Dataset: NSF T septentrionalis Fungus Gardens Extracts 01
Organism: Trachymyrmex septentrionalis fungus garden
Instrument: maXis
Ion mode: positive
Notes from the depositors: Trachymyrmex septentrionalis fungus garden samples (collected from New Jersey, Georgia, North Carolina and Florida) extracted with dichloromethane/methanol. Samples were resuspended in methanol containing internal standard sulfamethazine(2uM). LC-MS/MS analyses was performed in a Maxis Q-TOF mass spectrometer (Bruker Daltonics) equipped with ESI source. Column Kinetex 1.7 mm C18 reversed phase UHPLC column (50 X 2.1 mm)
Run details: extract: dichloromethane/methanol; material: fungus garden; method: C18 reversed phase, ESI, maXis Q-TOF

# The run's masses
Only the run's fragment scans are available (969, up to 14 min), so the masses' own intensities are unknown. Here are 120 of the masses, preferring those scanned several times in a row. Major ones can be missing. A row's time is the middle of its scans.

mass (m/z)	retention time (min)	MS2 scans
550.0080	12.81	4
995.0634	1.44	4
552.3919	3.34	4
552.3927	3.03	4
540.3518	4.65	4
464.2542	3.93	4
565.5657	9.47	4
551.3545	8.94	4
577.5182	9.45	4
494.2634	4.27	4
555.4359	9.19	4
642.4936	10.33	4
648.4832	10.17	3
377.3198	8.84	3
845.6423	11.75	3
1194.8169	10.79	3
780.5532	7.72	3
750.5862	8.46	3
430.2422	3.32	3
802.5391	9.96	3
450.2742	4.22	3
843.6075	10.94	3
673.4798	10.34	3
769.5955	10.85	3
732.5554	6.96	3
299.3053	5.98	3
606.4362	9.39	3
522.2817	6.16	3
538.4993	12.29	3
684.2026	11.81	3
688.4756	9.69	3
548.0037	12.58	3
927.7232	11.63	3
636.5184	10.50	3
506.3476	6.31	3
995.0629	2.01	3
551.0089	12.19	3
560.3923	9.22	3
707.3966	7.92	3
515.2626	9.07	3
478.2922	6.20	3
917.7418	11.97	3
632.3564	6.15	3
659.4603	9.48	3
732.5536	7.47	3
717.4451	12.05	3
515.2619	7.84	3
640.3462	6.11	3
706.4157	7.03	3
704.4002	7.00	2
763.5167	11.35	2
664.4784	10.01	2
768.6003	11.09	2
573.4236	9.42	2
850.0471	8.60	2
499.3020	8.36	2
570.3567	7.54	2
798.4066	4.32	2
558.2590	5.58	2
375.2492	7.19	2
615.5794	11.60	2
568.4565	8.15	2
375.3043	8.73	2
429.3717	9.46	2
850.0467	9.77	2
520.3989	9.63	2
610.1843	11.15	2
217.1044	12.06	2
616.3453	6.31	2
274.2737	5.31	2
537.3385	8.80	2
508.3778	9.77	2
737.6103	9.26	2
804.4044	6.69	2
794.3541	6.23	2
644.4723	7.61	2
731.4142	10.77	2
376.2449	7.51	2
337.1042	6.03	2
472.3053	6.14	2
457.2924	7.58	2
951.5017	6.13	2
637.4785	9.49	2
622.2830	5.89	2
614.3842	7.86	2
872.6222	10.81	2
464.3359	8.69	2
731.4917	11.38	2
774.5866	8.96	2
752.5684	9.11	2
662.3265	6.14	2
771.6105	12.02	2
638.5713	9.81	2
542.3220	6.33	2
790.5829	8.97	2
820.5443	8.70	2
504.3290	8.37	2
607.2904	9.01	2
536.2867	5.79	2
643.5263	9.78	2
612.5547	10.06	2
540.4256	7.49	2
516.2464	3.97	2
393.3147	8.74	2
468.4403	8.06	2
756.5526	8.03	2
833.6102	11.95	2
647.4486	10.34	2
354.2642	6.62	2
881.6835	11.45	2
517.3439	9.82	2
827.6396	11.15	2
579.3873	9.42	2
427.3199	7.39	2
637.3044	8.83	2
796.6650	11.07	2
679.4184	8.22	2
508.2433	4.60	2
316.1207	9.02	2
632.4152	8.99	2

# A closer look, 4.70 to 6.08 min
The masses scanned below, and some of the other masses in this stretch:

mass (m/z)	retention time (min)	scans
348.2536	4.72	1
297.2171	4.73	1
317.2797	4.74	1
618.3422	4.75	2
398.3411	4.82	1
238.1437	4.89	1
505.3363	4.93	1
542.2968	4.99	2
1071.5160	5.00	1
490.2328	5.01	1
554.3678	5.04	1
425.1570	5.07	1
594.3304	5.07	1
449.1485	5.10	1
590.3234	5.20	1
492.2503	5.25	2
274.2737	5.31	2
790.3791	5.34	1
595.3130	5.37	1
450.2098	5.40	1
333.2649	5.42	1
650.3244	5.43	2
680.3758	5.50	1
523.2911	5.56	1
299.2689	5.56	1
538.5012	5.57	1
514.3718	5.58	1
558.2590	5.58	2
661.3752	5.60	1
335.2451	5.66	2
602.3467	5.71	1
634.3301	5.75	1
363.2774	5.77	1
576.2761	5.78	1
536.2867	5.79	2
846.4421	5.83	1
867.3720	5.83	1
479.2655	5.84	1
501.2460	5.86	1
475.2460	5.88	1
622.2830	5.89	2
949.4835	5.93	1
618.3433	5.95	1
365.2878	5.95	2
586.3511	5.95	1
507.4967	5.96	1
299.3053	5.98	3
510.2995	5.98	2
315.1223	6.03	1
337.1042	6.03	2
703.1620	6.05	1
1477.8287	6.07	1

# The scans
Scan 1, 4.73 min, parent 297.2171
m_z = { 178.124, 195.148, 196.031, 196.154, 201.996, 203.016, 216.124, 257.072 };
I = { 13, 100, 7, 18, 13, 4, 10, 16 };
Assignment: Tentative composition C16H29N2O3+. This scan alone may not settle the call.

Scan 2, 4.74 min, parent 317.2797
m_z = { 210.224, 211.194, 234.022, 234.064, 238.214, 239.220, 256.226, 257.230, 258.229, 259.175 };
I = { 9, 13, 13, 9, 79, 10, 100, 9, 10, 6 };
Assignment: Tentative composition C17H37N2O3+.

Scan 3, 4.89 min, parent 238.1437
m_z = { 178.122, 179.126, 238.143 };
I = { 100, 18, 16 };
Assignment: Tentative composition C13H20NO3+.
Peak assignments:
  178.122 C11H16NO+ (C2H4O2 lost)
  238.143 C13H20NO3+ (precursor)

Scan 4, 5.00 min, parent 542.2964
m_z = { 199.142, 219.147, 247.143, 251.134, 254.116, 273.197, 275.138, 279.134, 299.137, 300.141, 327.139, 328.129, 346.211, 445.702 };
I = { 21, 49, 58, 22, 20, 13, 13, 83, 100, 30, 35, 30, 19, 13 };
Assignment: Tentative composition C28H40N5O6+.
Peak assignments:
  247.143 C14H19N2O2+
  251.134 C8H19N4O5+
  273.197 C17H25N2O+
  275.138 C15H19N2O3+
  279.134 C14H19N2O4+
  328.129 C17H18N3O4+
  346.211 C19H28N3O3+

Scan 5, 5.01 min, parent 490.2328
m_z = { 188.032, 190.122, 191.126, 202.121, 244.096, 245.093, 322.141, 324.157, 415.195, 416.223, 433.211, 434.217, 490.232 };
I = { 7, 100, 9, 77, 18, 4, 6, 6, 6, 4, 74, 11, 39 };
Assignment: Tentative composition C28H32N3O5+. Another ion of the same compound would help confirm this.
Peak assignments:
  190.122 C12H16NO+
  244.096 C14H14NO3+
  245.093 C13H13N2O3+
  416.223 C27H30NO3+ (CH2N2O2 lost)
  433.211 C26H29N2O4+ (C2H3NO lost)
  490.232 C28H32N3O5+ (precursor)

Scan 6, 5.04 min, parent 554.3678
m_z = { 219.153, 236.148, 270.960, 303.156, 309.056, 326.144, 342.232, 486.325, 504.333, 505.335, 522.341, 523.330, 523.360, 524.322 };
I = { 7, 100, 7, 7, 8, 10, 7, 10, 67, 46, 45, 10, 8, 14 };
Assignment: Tentative composition C30H52NO8+.
Peak assignments:
  236.148 C10H22NO5+
  504.333 C29H46NO6+
  522.341 C29H48NO7+ (CH4O lost)
  524.322 C28H46NO8+ (C2H6 lost)

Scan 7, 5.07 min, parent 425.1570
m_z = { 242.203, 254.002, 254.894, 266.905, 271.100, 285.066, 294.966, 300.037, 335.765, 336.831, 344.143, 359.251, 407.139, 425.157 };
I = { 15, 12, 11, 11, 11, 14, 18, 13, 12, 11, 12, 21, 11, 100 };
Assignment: Tentative composition C22H26NaO7+. This scan alone may not settle the call. Some main peaks are unassigned, so the spectrum may be mixed.

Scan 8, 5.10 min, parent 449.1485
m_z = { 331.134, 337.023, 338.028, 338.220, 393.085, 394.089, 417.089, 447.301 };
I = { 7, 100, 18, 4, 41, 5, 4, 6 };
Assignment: Mass differences fit C4H8 to 393.085. Ranked ion formulas (unconfirmed): C20H25N4O6S+ 0.13.

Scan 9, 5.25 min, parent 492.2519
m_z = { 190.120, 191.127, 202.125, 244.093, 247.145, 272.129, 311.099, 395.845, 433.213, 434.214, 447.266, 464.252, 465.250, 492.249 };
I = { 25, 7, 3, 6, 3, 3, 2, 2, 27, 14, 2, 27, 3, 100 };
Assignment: Ion C28H34N3O5+, likely [M+H]+ of C28H33N3O5; structure open.
Candidates for C28H33N3O5 [M+H]+, with the chance of each:
  Paraherquamide H, CC1CC(=O)N2CC34CC5(C(O)=Nc6c5ccc5c6OC=CC(C)(C)O5)C(C)(C)C3CC12C(=O)N4C 7%
  Mangrovamide D, CC1CC23CC4C(CN2C1=O)(CC1(C(=O)Nc2c1ccc1c2C(=O)CC(C)(C)O1)C4(C)C)N(C)C3=O 6%
  Paraherquamide D, CN1C(=O)C23CC4C1(CN2CCC31CO1)CC1(C(=O)Nc2c1ccc1c2OC=CC(C)(C)O1)C4(C)C 4%
  other 83%
Peak assignments:
  191.127 C9H19O4+
  244.093 C9H14N3O5+
  272.129 C16H18NO3+
  433.213 C26H29N2O4+ (C2H5NO lost)
  464.252 C27H34N3O4+ (CO lost)
  492.249 C28H34N3O5+ (precursor)

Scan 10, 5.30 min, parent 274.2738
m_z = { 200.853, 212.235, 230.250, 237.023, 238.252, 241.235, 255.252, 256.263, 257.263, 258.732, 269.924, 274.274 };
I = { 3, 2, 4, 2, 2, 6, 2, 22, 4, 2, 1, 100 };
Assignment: Ion C16H36NO2+, likely [M+H]+ of C16H35NO2; structure open. This scan alone may not settle the call.
Candidates for C16H35NO2 [M+H]+, with the chance of each:
  Lauryldiethanolamine, CCCCCCCCCCCCN(CCO)CCO 16%
  other 84%
Peak assignments:
  238.252 C16H32N+ (2 H2O lost)
  256.263 C16H34NO+ (H2O lost)
  274.274 C16H36NO2+ (precursor)

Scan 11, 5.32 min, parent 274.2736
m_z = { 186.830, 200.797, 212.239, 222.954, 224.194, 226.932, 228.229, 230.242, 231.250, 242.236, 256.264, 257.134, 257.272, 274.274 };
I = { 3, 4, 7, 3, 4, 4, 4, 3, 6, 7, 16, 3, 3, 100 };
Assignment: Tentative composition C16H36NO2+.

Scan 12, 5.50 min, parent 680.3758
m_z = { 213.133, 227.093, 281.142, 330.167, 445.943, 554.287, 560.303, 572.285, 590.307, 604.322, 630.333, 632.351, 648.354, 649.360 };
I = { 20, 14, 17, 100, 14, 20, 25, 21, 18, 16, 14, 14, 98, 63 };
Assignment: Tentative composition C37H55NNaO9+.
Peak assignments:
  227.093 C14H13NO2+•
  281.142 C18H19NO2+•
  330.167 C17H25NNaO4+
  590.307 C33H45NNaO7+ (C4H10O2 lost)
  604.322 C34H47NNaO7+ (C3H8O2 lost)
  649.360 C36H52NNaO8+•

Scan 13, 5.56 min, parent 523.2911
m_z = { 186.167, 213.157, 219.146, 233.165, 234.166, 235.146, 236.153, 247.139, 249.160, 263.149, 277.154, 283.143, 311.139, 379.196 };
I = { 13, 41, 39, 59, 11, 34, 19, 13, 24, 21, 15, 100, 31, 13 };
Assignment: Tentative composition C29H39N4O5+.
Peak assignments:
  233.165 C14H21N2O+
  247.139 C9H19N4O4+
  249.160 C14H21N2O2+
  263.149 C13H19N4O2+
  277.154 C15H21N2O3+
  283.143 C17H19N2O2+
  311.139 C18H19N2O3+
  379.196 C18H27N4O5+

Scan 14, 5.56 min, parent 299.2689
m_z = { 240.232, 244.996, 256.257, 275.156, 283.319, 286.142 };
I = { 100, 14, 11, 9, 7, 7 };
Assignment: Tentative composition C17H35N2O2+.
Peak assignments:
  240.232 C15H30NO+ (C2H5NO lost)

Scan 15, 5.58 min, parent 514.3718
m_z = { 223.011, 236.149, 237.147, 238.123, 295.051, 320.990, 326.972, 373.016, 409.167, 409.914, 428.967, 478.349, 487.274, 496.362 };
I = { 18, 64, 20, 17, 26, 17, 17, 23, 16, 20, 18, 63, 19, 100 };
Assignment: Tentative composition C28H52NO7+. This scan alone may not settle the call.

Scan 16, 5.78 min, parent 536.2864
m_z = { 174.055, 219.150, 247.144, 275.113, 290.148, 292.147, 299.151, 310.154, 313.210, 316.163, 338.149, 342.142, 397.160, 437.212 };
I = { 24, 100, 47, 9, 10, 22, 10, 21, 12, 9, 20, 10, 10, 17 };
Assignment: Tentative composition C29H38N5O5+.
Candidates for C29H37N5O5 [M+H]+, with the chance of each:
  Nc1cccn(C(CC2CCCCC2)C(=O)NC(CC2CCNC2=O)C(=O)C(=O)NCc2ccccc2)c1=O 8%
  CC(C)C(NC(=O)C(N)Cc1ccccc1)C(=O)NC(CCC(=O)O)C(=O)NCCc1c[nH]c2ccccc12 (in silico) 5%
  other 87%
Peak assignments:
  174.055 C10H8NO2+
  219.150 C13H19N2O+
  247.144 C14H19N2O2+
  275.113 C13H15N4O3+
  292.147 C20H20O2+•
  299.151 C16H19N4O2+
  310.154 C18H20N3O2+
  313.210 C14H27N5O3+•
  338.149 C19H20N3O3+

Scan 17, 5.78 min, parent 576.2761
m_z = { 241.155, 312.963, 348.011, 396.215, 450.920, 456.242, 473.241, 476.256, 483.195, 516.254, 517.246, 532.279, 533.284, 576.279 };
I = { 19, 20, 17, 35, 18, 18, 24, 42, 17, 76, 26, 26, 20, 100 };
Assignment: Mass differences fit C2H4O2 to 516.254, C6H12O6 to 396.215.

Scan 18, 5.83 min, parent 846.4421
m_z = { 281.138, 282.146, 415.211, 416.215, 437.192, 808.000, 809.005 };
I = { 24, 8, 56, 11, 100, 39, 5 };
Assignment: Tentative composition C48H64NO12+. Another ion of the same compound would help confirm this.

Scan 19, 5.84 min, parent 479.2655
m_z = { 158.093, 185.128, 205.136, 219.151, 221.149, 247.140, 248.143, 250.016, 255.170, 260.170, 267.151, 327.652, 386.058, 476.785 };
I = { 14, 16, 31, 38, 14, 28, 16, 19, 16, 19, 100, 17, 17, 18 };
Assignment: Tentative composition C27H35N4O4+.

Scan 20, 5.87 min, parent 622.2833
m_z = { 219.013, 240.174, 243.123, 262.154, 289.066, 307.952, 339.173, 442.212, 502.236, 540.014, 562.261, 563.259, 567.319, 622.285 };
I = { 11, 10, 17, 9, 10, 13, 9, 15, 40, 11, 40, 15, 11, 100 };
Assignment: Tentative composition C29H45NNaO12+. This scan alone may not settle the call.

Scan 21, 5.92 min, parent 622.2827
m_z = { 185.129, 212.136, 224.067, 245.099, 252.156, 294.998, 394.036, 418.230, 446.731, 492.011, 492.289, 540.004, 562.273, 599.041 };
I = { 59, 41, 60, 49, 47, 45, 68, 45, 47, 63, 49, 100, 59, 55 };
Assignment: Tentative composition C29H45NNaO12+. This scan alone may not settle the call.

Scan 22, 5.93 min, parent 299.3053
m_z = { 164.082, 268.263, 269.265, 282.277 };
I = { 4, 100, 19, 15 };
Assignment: Ion C18H39N2O+, likely [M+H]+ of C18H38N2O; structure open. This scan alone may not settle the call.
Peak assignments:
  268.263 C17H34NO+ (CH5N lost)

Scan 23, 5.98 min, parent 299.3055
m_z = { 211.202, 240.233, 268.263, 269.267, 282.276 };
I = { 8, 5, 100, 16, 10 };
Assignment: Ion C18H39N2O+, likely [M+H]+ of C18H38N2O; structure open. This scan alone may not settle the call.
Peak assignments:
  240.233 C15H30NO+ (C3H9N lost)
  268.263 C17H34NO+ (CH5N lost)

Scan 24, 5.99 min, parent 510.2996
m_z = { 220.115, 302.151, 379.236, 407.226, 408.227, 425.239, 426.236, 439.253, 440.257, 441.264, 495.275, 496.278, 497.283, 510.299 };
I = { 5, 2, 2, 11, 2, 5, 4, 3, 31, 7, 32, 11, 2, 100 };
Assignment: Ranked ion formulas (unconfirmed): C26H44N3O5S+ 0.11.

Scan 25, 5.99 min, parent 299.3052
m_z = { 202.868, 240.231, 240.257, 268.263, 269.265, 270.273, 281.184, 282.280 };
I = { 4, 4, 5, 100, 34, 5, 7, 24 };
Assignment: Ion C18H39N2O+, likely [M+H]+ of C18H38N2O; structure open.
Candidates for C18H38N2O [M+H]+, with the chance of each:
  N-[3-(methylamino)propyl]tetradecanamide, CCCCCCCCCCCCCC(=O)NCCCNC 50%
  other 50%
Peak assignments:
  268.263 C17H34NO+ (CH5N lost)
  282.280 C18H36NO+ (NH3 lost)

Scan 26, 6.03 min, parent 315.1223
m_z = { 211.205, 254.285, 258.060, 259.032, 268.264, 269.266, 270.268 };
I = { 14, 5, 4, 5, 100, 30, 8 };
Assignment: Tentative composition C18H19O5+. This scan alone may not settle the call. Some main peaks are unassigned, so the spectrum may be mixed.

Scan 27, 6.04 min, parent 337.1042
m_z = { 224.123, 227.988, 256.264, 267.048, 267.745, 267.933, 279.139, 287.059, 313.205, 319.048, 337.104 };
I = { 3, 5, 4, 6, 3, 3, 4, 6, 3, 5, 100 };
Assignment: Tentative composition C18H18NaO5+. Another ion of the same compound would help confirm this.

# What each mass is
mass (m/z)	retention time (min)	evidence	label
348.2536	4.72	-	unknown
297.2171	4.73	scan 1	tentatively C16H29N2O3+
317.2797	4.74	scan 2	tentatively C17H37N2O3+
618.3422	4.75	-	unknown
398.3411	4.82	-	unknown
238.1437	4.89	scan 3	tentatively C13H20NO3+
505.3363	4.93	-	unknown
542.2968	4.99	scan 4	tentatively C28H40N5O6+
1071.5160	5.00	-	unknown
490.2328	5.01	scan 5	tentatively C28H32N3O5+
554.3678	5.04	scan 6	tentatively C30H52NO8+
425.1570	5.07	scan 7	tentatively C22H26NaO7+ (the spectrum may be mixed)
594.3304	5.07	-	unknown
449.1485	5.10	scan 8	unknown
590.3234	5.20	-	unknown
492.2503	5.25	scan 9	probably C28H33N3O5 [M+H]+
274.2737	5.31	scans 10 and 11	probably C16H35NO2 [M+H]+
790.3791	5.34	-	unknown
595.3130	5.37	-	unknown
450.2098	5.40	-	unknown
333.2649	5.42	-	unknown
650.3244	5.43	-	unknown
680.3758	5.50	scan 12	tentatively C37H55NNaO9+
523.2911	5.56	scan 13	tentatively C29H39N4O5+
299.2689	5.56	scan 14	tentatively C17H35N2O2+
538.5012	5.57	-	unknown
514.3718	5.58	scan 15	tentatively C28H52NO7+
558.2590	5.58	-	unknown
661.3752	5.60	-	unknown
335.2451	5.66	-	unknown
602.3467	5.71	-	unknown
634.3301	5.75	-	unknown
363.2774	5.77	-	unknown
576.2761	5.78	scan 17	unknown
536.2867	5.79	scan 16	tentatively C29H38N5O5+
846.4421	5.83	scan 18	tentatively C48H64NO12+
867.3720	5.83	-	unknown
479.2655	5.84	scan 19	tentatively C27H35N4O4+
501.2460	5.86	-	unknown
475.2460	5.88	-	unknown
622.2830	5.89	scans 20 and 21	tentatively C29H45NNaO12+
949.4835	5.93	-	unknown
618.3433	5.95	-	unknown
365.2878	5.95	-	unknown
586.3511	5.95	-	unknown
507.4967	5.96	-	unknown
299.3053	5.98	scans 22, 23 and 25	probably C18H38N2O [M+H]+
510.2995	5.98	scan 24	unknown
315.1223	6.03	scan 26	tentatively C18H19O5+ (the spectrum may be mixed)
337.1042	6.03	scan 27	tentatively C18H18NaO5+
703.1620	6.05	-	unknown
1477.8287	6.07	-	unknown